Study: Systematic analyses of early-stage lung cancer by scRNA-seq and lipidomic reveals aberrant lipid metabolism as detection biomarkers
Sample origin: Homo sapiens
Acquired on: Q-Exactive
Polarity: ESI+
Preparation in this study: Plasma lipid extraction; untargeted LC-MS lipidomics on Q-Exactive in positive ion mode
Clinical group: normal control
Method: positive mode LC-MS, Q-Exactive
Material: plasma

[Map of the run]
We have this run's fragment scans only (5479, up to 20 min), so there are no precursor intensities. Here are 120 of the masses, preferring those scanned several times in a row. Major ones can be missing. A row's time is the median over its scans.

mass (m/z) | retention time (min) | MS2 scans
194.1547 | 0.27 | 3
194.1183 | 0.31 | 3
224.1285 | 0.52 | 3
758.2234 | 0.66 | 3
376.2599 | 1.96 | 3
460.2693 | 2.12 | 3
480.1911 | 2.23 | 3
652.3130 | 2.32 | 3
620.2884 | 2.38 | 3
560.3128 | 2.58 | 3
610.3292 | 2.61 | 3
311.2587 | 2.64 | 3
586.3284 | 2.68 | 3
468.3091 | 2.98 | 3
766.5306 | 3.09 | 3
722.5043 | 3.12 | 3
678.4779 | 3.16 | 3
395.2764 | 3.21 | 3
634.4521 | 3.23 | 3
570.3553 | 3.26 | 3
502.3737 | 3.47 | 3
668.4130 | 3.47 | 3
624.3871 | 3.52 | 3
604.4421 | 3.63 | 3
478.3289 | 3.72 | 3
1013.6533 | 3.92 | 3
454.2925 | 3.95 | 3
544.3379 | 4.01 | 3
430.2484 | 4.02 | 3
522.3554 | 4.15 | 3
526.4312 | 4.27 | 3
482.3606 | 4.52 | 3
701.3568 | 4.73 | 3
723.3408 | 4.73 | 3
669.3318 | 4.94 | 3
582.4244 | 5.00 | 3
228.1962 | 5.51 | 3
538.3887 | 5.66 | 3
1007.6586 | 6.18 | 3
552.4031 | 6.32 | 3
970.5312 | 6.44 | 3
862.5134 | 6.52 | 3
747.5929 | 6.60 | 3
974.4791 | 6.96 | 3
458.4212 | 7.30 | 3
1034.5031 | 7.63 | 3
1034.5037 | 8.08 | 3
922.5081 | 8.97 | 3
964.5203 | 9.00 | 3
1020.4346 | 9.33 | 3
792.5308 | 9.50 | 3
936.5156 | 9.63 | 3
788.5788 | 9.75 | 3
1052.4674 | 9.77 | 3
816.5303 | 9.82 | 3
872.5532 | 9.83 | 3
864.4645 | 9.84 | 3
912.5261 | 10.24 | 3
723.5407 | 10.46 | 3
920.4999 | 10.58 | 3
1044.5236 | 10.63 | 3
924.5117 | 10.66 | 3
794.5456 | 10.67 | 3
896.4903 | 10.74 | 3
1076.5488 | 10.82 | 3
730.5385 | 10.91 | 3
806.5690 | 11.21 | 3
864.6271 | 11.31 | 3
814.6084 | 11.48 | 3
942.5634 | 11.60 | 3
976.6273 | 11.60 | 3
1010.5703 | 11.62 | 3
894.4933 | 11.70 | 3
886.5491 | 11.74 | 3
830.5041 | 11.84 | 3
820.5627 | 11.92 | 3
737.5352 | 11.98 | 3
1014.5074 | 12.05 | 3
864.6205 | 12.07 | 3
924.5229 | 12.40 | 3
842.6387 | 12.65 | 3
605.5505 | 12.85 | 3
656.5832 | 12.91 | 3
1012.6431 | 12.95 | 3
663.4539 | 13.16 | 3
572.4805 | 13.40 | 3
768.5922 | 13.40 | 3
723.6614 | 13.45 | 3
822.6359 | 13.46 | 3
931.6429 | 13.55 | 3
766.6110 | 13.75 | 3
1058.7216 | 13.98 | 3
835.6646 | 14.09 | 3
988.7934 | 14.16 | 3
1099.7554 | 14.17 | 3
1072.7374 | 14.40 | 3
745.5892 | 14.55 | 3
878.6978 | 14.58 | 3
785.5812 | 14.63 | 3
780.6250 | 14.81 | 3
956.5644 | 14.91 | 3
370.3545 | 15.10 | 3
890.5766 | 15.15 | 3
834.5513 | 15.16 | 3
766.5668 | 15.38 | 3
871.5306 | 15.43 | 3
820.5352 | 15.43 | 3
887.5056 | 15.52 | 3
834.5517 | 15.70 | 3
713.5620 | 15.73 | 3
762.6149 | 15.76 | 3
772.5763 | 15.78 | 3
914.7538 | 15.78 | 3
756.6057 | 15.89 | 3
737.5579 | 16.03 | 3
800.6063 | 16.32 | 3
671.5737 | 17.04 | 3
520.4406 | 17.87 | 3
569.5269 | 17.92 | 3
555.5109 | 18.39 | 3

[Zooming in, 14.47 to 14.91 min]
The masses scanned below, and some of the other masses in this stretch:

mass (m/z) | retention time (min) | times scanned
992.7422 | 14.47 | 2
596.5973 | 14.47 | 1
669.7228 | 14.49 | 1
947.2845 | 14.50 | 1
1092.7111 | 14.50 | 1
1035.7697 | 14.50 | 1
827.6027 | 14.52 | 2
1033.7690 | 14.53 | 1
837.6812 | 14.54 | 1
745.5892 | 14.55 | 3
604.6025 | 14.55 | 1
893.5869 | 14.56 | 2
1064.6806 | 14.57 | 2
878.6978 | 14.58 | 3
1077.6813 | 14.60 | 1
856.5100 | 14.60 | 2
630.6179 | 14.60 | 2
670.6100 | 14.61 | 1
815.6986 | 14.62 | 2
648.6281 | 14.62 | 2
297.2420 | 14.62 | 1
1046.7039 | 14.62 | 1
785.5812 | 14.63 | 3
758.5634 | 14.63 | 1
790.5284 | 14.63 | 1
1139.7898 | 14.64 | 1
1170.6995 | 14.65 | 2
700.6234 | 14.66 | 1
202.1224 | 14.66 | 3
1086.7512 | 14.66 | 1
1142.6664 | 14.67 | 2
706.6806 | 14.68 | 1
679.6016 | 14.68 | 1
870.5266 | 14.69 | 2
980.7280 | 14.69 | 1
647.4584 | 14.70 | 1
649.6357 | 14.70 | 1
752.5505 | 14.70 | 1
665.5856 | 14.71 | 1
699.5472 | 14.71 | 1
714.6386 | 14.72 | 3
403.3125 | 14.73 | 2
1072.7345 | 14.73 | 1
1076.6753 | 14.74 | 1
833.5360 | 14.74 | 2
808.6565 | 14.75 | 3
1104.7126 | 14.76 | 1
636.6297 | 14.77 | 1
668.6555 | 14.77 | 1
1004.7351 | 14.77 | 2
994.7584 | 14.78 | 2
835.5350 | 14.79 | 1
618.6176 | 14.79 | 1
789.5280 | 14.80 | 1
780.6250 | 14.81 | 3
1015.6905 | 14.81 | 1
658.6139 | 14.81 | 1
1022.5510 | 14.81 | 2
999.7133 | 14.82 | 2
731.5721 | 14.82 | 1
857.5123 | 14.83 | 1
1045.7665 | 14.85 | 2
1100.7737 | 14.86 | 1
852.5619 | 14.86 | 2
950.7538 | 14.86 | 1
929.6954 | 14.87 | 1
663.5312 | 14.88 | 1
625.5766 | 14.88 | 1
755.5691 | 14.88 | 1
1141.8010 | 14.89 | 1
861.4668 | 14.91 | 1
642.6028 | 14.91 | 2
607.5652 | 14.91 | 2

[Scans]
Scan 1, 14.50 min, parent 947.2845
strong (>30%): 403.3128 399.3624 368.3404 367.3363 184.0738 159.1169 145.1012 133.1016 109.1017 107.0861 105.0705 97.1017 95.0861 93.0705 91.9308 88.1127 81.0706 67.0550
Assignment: Fragments with one fitting formula: 133.1016 C10H13+, 109.1017 C8H13+, 107.0861 C8H11+, 105.0705 C8H9+, 97.1017 C7H13+, 95.0861 C7H11+, 93.0705 C7H9+, 88.1127 C5H14N+, 81.0706 C6H9+, 67.0550 C5H7+. No confident formula. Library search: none.

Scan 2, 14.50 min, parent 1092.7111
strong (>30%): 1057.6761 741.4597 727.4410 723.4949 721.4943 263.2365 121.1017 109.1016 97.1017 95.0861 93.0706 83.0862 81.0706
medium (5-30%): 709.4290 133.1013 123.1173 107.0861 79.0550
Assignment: Neutral losses: H2O + NH3 to 1057.6761. Fragments with one fitting formula: 133.1013 C10H13+, 123.1173 C9H15+, 121.1017 C9H13+, 109.1016 C8H13+, 107.0861 C8H11+, 97.1017 C7H13+, 95.0861 C7H11+, 93.0706 C7H9+, 83.0862 C6H11+, 81.0706 C6H9+, 79.0550 C6H7+. No confident formula. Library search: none.

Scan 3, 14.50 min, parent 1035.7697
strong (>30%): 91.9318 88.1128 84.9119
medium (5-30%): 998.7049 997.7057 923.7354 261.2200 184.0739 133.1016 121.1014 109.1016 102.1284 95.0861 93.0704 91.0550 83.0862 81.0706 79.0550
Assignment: Fragments with one fitting formula: 133.1016 C10H13+, 121.1014 C9H13+, 109.1016 C8H13+, 102.1284 C6H16N+, 95.0861 C7H11+, 93.0704 C7H9+, 91.0550 C7H7+, 88.1128 C5H14N+, 83.0862 C6H11+, 81.0706 C6H9+, 79.0550 C6H7+. No confident formula. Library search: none.

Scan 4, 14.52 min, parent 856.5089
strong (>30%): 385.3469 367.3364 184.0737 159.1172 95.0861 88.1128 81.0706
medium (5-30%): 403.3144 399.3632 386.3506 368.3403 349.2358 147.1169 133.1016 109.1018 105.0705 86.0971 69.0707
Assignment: Fragments with one fitting formula: 159.1172 C12H15+, 133.1016 C10H13+, 109.1018 C8H13+, 105.0705 C8H9+, 95.0861 C7H11+, 88.1128 C5H14N+, 86.0971 C5H12N+, 81.0706 C6H9+, 69.0707 C5H9+. No confident formula. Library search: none.

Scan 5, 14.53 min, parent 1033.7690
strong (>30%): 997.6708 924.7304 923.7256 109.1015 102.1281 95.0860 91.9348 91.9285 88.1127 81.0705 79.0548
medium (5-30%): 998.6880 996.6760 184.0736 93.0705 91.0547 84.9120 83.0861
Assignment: Fragments with one fitting formula: 109.1015 C8H13+, 102.1281 C6H16N+, 95.0860 C7H11+, 93.0705 C7H9+, 91.0547 C7H7+, 88.1127 C5H14N+, 83.0861 C6H11+, 81.0705 C6H9+, 79.0548 C6H7+. No confident formula. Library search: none.

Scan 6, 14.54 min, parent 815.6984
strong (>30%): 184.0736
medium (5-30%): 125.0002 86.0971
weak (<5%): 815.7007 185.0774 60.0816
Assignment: [M+H]+ of SM 42:1;O2, C47H95N2O6P (rule-based lipid annotation). Only the total of carbons and double bonds is known.
Assigned peaks: 86.0971: C5H12N+; 125.0002: C2H6O4P+; 815.7007: C47H96N2O6P+ (precursor)

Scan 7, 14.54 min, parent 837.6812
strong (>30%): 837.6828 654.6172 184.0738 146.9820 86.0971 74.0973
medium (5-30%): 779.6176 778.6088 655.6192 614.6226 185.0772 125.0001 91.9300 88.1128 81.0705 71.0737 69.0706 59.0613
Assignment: Appears at about the same time as scan 6, and together they fit one molecule, C47H95N2O6P, as [M+H]+ there and [M+Na]+ here. So this ion is probably C47H95N2NaO6P+.
Assigned peaks: 59.0613: C2H7N2+; 69.0706: C5H9+; 74.0973: C4H12N+; 81.0705: C6H9+; 86.0971: C5H12N+; 88.1128: C5H14N+; 778.6088: C44H86NNaO6P+ (C3H9N lost); 837.6828: C47H95N2NaO6P+ (precursor)

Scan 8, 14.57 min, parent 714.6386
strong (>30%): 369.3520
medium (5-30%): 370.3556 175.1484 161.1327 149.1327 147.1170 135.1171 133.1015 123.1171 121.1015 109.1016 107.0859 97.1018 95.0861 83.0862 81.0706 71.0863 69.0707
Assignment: Best ion formula, uncertain: C46H84NO4+. (p = 0.76).
Assigned peaks: 69.0707: C5H9+; 71.0863: C5H11+; 81.0706: C6H9+; 83.0862: C6H11+; 95.0861: C7H11+; 97.1018: C7H13+; 107.0859: C8H11+; 109.1016: C8H13+; 121.1015: C9H13+; 123.1171: C9H15+; 133.1015: C10H13+; 135.1171: C10H15+; 147.1170: C11H15+; 149.1327: C11H17+; 161.1327: C12H17+; 175.1484: C13H19+; 369.3520: C27H45+

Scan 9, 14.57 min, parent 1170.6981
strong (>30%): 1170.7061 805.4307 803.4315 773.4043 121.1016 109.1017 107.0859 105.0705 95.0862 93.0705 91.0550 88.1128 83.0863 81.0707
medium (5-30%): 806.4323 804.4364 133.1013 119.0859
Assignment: Fragments with one fitting formula: 133.1013 C10H13+, 121.1016 C9H13+, 119.0859 C9H11+, 109.1017 C8H13+, 107.0859 C8H11+, 105.0705 C8H9+, 95.0862 C7H11+, 93.0705 C7H9+, 91.0550 C7H7+, 88.1128 C5H14N+, 83.0863 C6H11+, 81.0707 C6H9+. No confident formula. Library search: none.

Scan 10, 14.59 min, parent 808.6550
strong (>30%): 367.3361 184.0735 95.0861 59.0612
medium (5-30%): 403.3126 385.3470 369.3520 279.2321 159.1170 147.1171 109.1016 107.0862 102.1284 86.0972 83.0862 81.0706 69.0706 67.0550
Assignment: Fragments with one fitting formula: 147.1171 C11H15+, 109.1016 C8H13+, 107.0862 C8H11+, 102.1284 C6H16N+, 95.0861 C7H11+, 86.0972 C5H12N+, 83.0862 C6H11+, 81.0706 C6H9+, 69.0706 C5H9+, 67.0550 C5H7+, 59.0612 C2H7N2+. No confident formula. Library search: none.

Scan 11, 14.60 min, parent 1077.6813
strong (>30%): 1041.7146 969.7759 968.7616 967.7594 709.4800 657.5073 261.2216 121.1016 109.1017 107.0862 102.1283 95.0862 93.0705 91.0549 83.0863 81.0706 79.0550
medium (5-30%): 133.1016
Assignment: Neutral losses: HCl to 1041.7146. Fragments with one fitting formula: 133.1016 C10H13+, 121.1016 C9H13+, 109.1017 C8H13+, 107.0862 C8H11+, 102.1283 C6H16N+, 95.0862 C7H11+, 93.0705 C7H9+, 91.0549 C7H7+, 83.0863 C6H11+, 81.0706 C6H9+, 79.0550 C6H7+. No confident formula. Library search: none.

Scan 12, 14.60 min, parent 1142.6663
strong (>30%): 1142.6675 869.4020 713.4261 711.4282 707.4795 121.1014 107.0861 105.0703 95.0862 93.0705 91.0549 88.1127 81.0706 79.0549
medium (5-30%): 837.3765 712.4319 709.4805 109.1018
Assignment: Fragments with one fitting formula: 121.1014 C9H13+, 109.1018 C8H13+, 107.0861 C8H11+, 105.0703 C8H9+, 95.0862 C7H11+, 93.0705 C7H9+, 91.0549 C7H7+, 88.1127 C5H14N+, 81.0706 C6H9+, 79.0549 C6H7+. No confident formula. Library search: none.

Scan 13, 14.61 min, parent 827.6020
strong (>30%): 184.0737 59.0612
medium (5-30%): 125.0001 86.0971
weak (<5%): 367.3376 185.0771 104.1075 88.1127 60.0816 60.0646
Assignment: Fragments with one fitting formula: 86.0971 C5H12N+, 59.0612 C2H7N2+. No confident formula. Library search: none.

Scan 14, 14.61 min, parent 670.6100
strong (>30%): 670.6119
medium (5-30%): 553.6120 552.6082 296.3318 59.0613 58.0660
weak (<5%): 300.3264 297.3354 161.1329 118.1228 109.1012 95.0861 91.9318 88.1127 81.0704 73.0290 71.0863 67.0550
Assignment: Probably Cer 42:2;O2, C42H81NO3, as [M+Na]+. This ion alone may not settle the call. (p = 0.90).
Assigned peaks: 58.0660: C3H8N+; 71.0863: C5H11+; 73.0290: C3H5O2+; 81.0704: C6H9+; 88.1127: C5H14N+; 118.1228: C6H16NO+; 296.3318: C20H42N+; 552.6082: C37H78NO+; 670.6119: C42H81NNaO3+ (precursor)

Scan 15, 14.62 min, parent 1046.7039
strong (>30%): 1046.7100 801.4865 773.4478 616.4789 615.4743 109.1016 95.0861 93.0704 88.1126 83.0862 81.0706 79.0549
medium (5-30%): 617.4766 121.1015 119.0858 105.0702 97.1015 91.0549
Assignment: Fragments with one fitting formula: 121.1015 C9H13+, 119.0858 C9H11+, 109.1016 C8H13+, 105.0702 C8H9+, 97.1015 C7H13+, 95.0861 C7H11+, 93.0704 C7H9+, 91.0549 C7H7+, 88.1126 C5H14N+, 83.0862 C6H11+, 81.0706 C6H9+, 79.0549 C6H7+. No confident formula. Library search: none.

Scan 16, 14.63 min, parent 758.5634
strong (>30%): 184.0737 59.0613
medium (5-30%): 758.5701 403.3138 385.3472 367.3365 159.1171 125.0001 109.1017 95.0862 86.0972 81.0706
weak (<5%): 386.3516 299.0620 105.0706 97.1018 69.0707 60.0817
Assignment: A weak lead: PC 34:2, C42H80NO8P, [M+H]+. A better scan would help confirm this. (p = 0.69).
Assigned peaks: 60.0817: C3H10N+; 69.0707: C5H9+; 81.0706: C6H9+; 86.0972: C5H12N+; 95.0862: C7H11+; 97.1018: C7H13+; 109.1017: C8H13+; 125.0001: C2H6O4P+; 159.1171: C12H15+; 367.3365: C27H43+; 385.3472: C27H45O+; 758.5701: C42H81NO8P+ (precursor)

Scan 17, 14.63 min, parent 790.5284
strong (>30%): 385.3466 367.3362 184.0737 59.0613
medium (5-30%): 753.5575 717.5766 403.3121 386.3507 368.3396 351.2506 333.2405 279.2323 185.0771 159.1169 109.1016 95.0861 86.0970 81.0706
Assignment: Best ion formula, uncertain: C41H77NO11P+. A better scan would help confirm this. (p = 0.60).
Assigned peaks: 81.0706: C6H9+; 86.0970: C5H12N+; 95.0861: C7H11+; 109.1016: C8H13+; 159.1169: C12H15+; 279.2323: C18H31O2+; 367.3362: C27H43+; 385.3466: C27H45O+
Possible structures for C41H77NO11P [M+H]+ (probability): CCCCCCCCCCCCCCC(=O)OCC(COP(=O)(O)OCC[N+](C)(C)C)OC(=O)CC=CCC1C(O)CC(O)C1C=CC(O)CCCCC (5%); CCCCCCCCCCCCCCC(=O)OC(COC(=O)CC=CCC1C(O)CC(O)C1C=CC(O)CCCCC)COP(=O)(O)OCC[N+](C)(C)C (5%); CCCCCCCCCCCCCCCC(=O)OCC(COP(=O)(O)OCC[N+](C)(C)C)OC(=O)CCCCCCCC(C=CC=O)OC1CCCCO1 (3%); none of these (87%)

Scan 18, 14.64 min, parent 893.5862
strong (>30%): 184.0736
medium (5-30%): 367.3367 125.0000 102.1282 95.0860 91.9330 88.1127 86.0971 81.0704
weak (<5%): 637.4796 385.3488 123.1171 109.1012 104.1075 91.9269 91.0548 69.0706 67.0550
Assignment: Fragments with one fitting formula: 102.1282 C6H16N+, 95.0860 C7H11+, 88.1127 C5H14N+, 86.0971 C5H12N+, 81.0704 C6H9+. No confident formula. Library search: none.

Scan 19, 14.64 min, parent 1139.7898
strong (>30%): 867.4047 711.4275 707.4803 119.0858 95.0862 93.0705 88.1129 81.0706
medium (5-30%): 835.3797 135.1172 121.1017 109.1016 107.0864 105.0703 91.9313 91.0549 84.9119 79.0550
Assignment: Fragments with one fitting formula: 135.1172 C10H15+, 121.1017 C9H13+, 119.0858 C9H11+, 109.1016 C8H13+, 107.0864 C8H11+, 105.0703 C8H9+, 95.0862 C7H11+, 93.0705 C7H9+, 91.0549 C7H7+, 88.1129 C5H14N+, 81.0706 C6H9+, 79.0550 C6H7+. No confident formula. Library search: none.

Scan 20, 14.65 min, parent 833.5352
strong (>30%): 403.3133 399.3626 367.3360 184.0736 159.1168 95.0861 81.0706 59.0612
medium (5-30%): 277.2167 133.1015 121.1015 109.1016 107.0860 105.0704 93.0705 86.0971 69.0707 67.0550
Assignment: Fragments with one fitting formula: 133.1015 C10H13+, 121.1015 C9H13+, 109.1016 C8H13+, 107.0860 C8H11+, 105.0704 C8H9+, 95.0861 C7H11+, 93.0705 C7H9+, 86.0971 C5H12N+, 81.0706 C6H9+, 69.0707 C5H9+, 67.0550 C5H7+, 59.0612 C2H7N2+. No confident formula. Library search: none.

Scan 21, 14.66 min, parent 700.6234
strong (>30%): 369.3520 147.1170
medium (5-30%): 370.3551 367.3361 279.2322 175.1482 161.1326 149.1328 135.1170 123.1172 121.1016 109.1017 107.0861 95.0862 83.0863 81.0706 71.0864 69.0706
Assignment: Likely formula C45H78O4 ([M+NH4]+, ion C45H82NO4+). (p = 0.80).
Assigned peaks: 69.0706: C5H9+; 71.0864: C5H11+; 81.0706: C6H9+; 83.0863: C6H11+; 95.0862: C7H11+; 107.0861: C8H11+; 109.1017: C8H13+; 121.1016: C9H13+; 123.1172: C9H15+; 135.1170: C10H15+; 147.1170: C11H15+; 149.1328: C11H17+; 161.1326: C12H17+; 175.1482: C13H19+; 279.2322: C18H31O2+; 367.3361: C27H43+; 369.3520: C27H45+

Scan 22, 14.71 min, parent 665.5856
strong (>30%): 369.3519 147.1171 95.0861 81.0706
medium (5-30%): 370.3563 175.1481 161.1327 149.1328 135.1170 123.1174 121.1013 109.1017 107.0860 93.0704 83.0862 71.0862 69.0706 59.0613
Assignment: Elutes with scan 21, and together they fit one molecule, C45H78O4, as [M+NH4]+ there and [M+H-H2O]+ here. That would make the ion C45H77O3+.
Assigned peaks: 69.0706: C5H9+; 71.0862: C5H11+; 81.0706: C6H9+; 83.0862: C6H11+; 93.0704: C7H9+; 95.0861: C7H11+; 107.0860: C8H11+; 109.1017: C8H13+; 121.1013: C9H13+; 123.1174: C9H15+; 135.1170: C10H15+; 147.1171: C11H15+; 149.1328: C11H17+; 161.1327: C12H17+; 175.1481: C13H19+; 369.3519: C27H45+

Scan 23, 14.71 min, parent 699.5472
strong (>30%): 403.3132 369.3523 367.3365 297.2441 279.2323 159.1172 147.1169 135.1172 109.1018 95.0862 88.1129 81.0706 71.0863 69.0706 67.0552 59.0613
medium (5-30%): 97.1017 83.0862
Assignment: Fragments with one fitting formula: 159.1172 C12H15+, 135.1172 C10H15+, 109.1018 C8H13+, 97.1017 C7H13+, 95.0862 C7H11+, 88.1129 C5H14N+, 83.0862 C6H11+, 81.0706 C6H9+, 71.0863 C5H11+, 69.0706 C5H9+, 67.0552 C5H7+, 59.0613 C2H7N2+. No confident formula. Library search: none.

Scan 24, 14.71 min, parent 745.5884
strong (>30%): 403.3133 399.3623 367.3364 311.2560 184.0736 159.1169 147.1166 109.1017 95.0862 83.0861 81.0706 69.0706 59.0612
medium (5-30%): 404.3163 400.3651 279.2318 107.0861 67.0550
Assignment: Fragments with one fitting formula: 109.1017 C8H13+, 107.0861 C8H11+, 95.0862 C7H11+, 83.0861 C6H11+, 81.0706 C6H9+, 69.0706 C5H9+, 67.0550 C5H7+, 59.0612 C2H7N2+. No confident formula. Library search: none.

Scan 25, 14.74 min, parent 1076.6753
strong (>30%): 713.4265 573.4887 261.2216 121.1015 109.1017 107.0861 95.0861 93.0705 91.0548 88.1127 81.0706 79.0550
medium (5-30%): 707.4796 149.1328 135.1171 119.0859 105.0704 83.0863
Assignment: Fragments with one fitting formula: 149.1328 C11H17+, 135.1171 C10H15+, 121.1015 C9H13+, 119.0859 C9H11+, 109.1017 C8H13+, 107.0861 C8H11+, 105.0704 C8H9+, 95.0861 C7H11+, 93.0705 C7H9+, 91.0548 C7H7+, 88.1127 C5H14N+, 83.0863 C6H11+, 81.0706 C6H9+, 79.0550 C6H7+. No confident formula. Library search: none.

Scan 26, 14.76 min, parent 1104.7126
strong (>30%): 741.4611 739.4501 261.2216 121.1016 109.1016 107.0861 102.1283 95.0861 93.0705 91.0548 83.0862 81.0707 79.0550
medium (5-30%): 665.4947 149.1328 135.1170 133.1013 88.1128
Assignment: Fragments with one fitting formula: 149.1328 C11H17+, 135.1170 C10H15+, 133.1013 C10H13+, 121.1016 C9H13+, 109.1016 C8H13+, 107.0861 C8H11+, 102.1283 C6H16N+, 95.0861 C7H11+, 93.0705 C7H9+, 91.0548 C7H7+, 88.1128 C5H14N+, 83.0862 C6H11+, 81.0707 C6H9+, 79.0550 C6H7+. No confident formula. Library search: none.

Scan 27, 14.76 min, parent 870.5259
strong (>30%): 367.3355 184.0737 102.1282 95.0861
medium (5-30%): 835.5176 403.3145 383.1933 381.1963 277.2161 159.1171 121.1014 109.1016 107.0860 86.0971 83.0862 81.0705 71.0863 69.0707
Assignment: Fragments with one fitting formula: 159.1171 C12H15+, 121.1014 C9H13+, 109.1016 C8H13+, 107.0860 C8H11+, 102.1282 C6H16N+, 95.0861 C7H11+, 86.0971 C5H12N+, 83.0862 C6H11+, 81.0705 C6H9+, 71.0863 C5H11+, 69.0707 C5H9+. No confident formula. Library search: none.

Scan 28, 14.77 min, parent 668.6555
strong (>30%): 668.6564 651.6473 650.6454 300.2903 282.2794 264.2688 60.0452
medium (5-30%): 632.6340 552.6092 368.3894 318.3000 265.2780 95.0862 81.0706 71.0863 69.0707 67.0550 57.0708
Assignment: Probably Cer 42:0;O3, C42H85NO4, as [M+H]+. (p = 0.72).
Assigned peaks: 57.0708: C4H9+; 60.0452: C2H6NO+; 67.0550: C5H7+; 69.0707: C5H9+; 71.0863: C5H11+; 81.0706: C6H9+; 95.0862: C7H11+; 264.2688: C18H34N+; 282.2794: C18H36NO+; 300.2903: C18H38NO2+; 318.3000: C18H40NO3+; 368.3894: C24H50NO+; 552.6092: C37H78NO+; 632.6340: C42H82NO2+ (2 H2O lost); 650.6454: C42H84NO3+ (H2O lost); 668.6564: C42H86NO4+ (precursor)

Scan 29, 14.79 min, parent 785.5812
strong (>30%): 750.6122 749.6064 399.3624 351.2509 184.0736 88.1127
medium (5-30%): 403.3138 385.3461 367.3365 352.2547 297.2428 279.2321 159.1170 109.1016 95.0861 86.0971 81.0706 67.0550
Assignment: Neutral losses: HCl to 749.6064. Fragments with one fitting formula: 159.1170 C12H15+, 109.1016 C8H13+, 95.0861 C7H11+, 88.1127 C5H14N+, 86.0971 C5H12N+, 81.0706 C6H9+, 67.0550 C5H7+. No confident formula. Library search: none.

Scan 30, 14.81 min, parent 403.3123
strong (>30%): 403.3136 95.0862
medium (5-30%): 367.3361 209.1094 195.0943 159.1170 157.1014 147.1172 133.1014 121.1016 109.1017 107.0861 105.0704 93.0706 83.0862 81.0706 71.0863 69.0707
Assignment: Neutral losses: HCl to 367.3361. Fragments with one fitting formula: 157.1014 C12H13+, 147.1172 C11H15+, 133.1014 C10H13+, 121.1016 C9H13+, 109.1017 C8H13+, 107.0861 C8H11+, 105.0704 C8H9+, 95.0862 C7H11+, 93.0706 C7H9+, 83.0862 C6H11+, 81.0706 C6H9+, 71.0863 C5H11+, 69.0707 C5H9+. Candidate ion formulas, none certain: C28H39N2+ 0.13. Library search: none.

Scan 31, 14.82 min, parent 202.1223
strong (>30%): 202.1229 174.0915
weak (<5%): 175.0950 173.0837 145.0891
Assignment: Tentatively 6-ethoxy-2,4-dimethylquinoline, CCOc1ccc2nc(C)cc(C)c2c1 (C13H15NO, [M+H]+). (p = 0.67).
Assigned peaks: 174.0915: C11H12NO+ (C2H4 lost); 202.1229: C13H16NO+ (precursor)
Possible structures for C13H15NO [M+H]+ (probability): 6-ethoxy-2,4-dimethylquinoline, CCOc1ccc2nc(C)cc(C)c2c1 (67%); none of these (33%)

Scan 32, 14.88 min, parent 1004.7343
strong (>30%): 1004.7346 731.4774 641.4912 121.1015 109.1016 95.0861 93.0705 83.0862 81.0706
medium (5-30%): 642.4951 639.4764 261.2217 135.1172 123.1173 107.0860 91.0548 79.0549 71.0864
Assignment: Fragments with one fitting formula: 135.1172 C10H15+, 123.1173 C9H15+, 121.1015 C9H13+, 109.1016 C8H13+, 107.0860 C8H11+, 95.0861 C7H11+, 93.0705 C7H9+, 91.0548 C7H7+, 83.0862 C6H11+, 81.0706 C6H9+, 79.0549 C6H7+, 71.0864 C5H11+. No confident formula. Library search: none.

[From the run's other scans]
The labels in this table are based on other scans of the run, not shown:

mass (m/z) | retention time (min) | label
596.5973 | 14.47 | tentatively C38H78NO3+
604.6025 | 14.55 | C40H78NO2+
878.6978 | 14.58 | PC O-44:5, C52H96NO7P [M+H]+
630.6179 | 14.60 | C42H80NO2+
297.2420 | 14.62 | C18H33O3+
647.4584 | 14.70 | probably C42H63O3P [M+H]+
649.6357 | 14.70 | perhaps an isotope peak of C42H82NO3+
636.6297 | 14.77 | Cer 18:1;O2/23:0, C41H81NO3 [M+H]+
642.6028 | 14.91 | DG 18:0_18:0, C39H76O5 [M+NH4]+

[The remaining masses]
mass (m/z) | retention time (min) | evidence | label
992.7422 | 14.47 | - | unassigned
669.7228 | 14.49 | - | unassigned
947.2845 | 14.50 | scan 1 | unassigned
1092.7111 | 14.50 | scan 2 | unassigned
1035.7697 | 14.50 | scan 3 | unassigned
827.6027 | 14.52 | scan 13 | unassigned
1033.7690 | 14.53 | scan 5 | unassigned
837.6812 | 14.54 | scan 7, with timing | probably [M+Na]+ of the molecule that gives 815.6986 (SM 42:1;O2)
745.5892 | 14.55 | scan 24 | unassigned
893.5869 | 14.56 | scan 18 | unassigned
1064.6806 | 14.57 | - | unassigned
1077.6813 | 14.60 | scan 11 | unassigned
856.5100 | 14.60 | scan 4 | unassigned
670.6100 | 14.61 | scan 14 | likely Cer 42:2;O2, C42H81NO3 [M+Na]+
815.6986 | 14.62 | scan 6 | SM 42:1;O2, C47H95N2O6P [M+H]+
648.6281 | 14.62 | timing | probably [M+H]+ of the molecule that gives 670.6100 (likely Cer 42:2;O2)
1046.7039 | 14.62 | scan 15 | unassigned
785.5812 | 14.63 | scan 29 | unassigned
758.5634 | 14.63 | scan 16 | tentatively PC 34:2, C42H80NO8P [M+H]+
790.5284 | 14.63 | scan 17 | tentatively C41H77NO11P+
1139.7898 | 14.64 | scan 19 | unassigned
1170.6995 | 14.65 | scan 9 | unassigned
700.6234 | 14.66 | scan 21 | probably C45H78O4 [M+NH4]+
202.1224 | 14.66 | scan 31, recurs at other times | tentatively 6-ethoxy-2,4-dimethylquinoline, C13H15NO [M+H]+ (perhaps background, or a peak's tail)
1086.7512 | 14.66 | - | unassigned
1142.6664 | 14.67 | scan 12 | unassigned
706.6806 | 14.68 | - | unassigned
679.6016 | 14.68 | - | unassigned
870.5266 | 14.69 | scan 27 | unassigned
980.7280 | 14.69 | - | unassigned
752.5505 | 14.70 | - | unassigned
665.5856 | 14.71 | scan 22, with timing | probably [M+H-H2O]+ of the molecule that gives 700.6234 (C45H78O4)
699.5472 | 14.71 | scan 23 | unassigned
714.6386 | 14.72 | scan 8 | tentatively C46H84NO4+
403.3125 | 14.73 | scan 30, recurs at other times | unassigned (perhaps background, or a peak's tail)
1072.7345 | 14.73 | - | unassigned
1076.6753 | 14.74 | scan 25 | unassigned
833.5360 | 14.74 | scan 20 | unassigned
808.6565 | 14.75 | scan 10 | unassigned
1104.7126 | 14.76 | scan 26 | unassigned
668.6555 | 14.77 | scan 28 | likely Cer 42:0;O3, C42H85NO4 [M+H]+
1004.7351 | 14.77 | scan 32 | unassigned
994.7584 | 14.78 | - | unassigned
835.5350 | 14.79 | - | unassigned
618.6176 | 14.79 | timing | probably [M+H-H2O]+ of the molecule that gives 636.6297 (Cer 18:1;O2/23:0)
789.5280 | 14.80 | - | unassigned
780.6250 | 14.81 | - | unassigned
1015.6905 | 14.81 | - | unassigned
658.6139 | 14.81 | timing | probably [M+Na]+ of the molecule that gives 636.6297 (Cer 18:1;O2/23:0)
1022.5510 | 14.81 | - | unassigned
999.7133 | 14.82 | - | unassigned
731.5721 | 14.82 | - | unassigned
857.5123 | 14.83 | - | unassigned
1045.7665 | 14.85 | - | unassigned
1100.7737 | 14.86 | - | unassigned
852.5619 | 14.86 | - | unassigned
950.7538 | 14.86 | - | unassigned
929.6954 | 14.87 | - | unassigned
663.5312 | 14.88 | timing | probably [M+K]+ of the molecule that gives 642.6028 (DG 18:0_18:0)
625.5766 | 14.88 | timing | probably [M+H]+ of the molecule that gives 642.6028 (DG 18:0_18:0)
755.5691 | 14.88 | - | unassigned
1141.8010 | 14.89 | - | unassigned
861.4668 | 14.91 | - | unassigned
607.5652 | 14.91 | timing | probably [M+H-H2O]+ of the molecule that gives 642.6028 (DG 18:0_18:0)

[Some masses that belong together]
- At 14.61 min, 2 masses probably come from one molecule, likely Cer 42:2;O2 (C42H81NO3): 670.6100 [M+Na]+ and 648.6281 [M+H]+.
- At 14.62 min, 2 masses probably come from one molecule, SM 42:1;O2 (C47H95N2O6P): 815.6986 [M+H]+ and 837.6812 [M+Na]+.
- At 14.66 min, 2 masses probably come from one molecule, C45H78O4: 700.6234 [M+NH4]+ and 665.5856 [M+H-H2O]+.
- At 14.77 min, 3 masses probably come from one molecule, Cer 18:1;O2/23:0 (C41H81NO3): 636.6297 [M+H]+, 658.6139 [M+Na]+ and 618.6176 [M+H-H2O]+.
- At 14.91 min, 4 masses probably come from one molecule, DG 18:0_18:0 (C39H76O5): 642.6028 [M+NH4]+, 625.5766 [M+H]+, 663.5312 [M+K]+ and 607.5652 [M+H-H2O]+.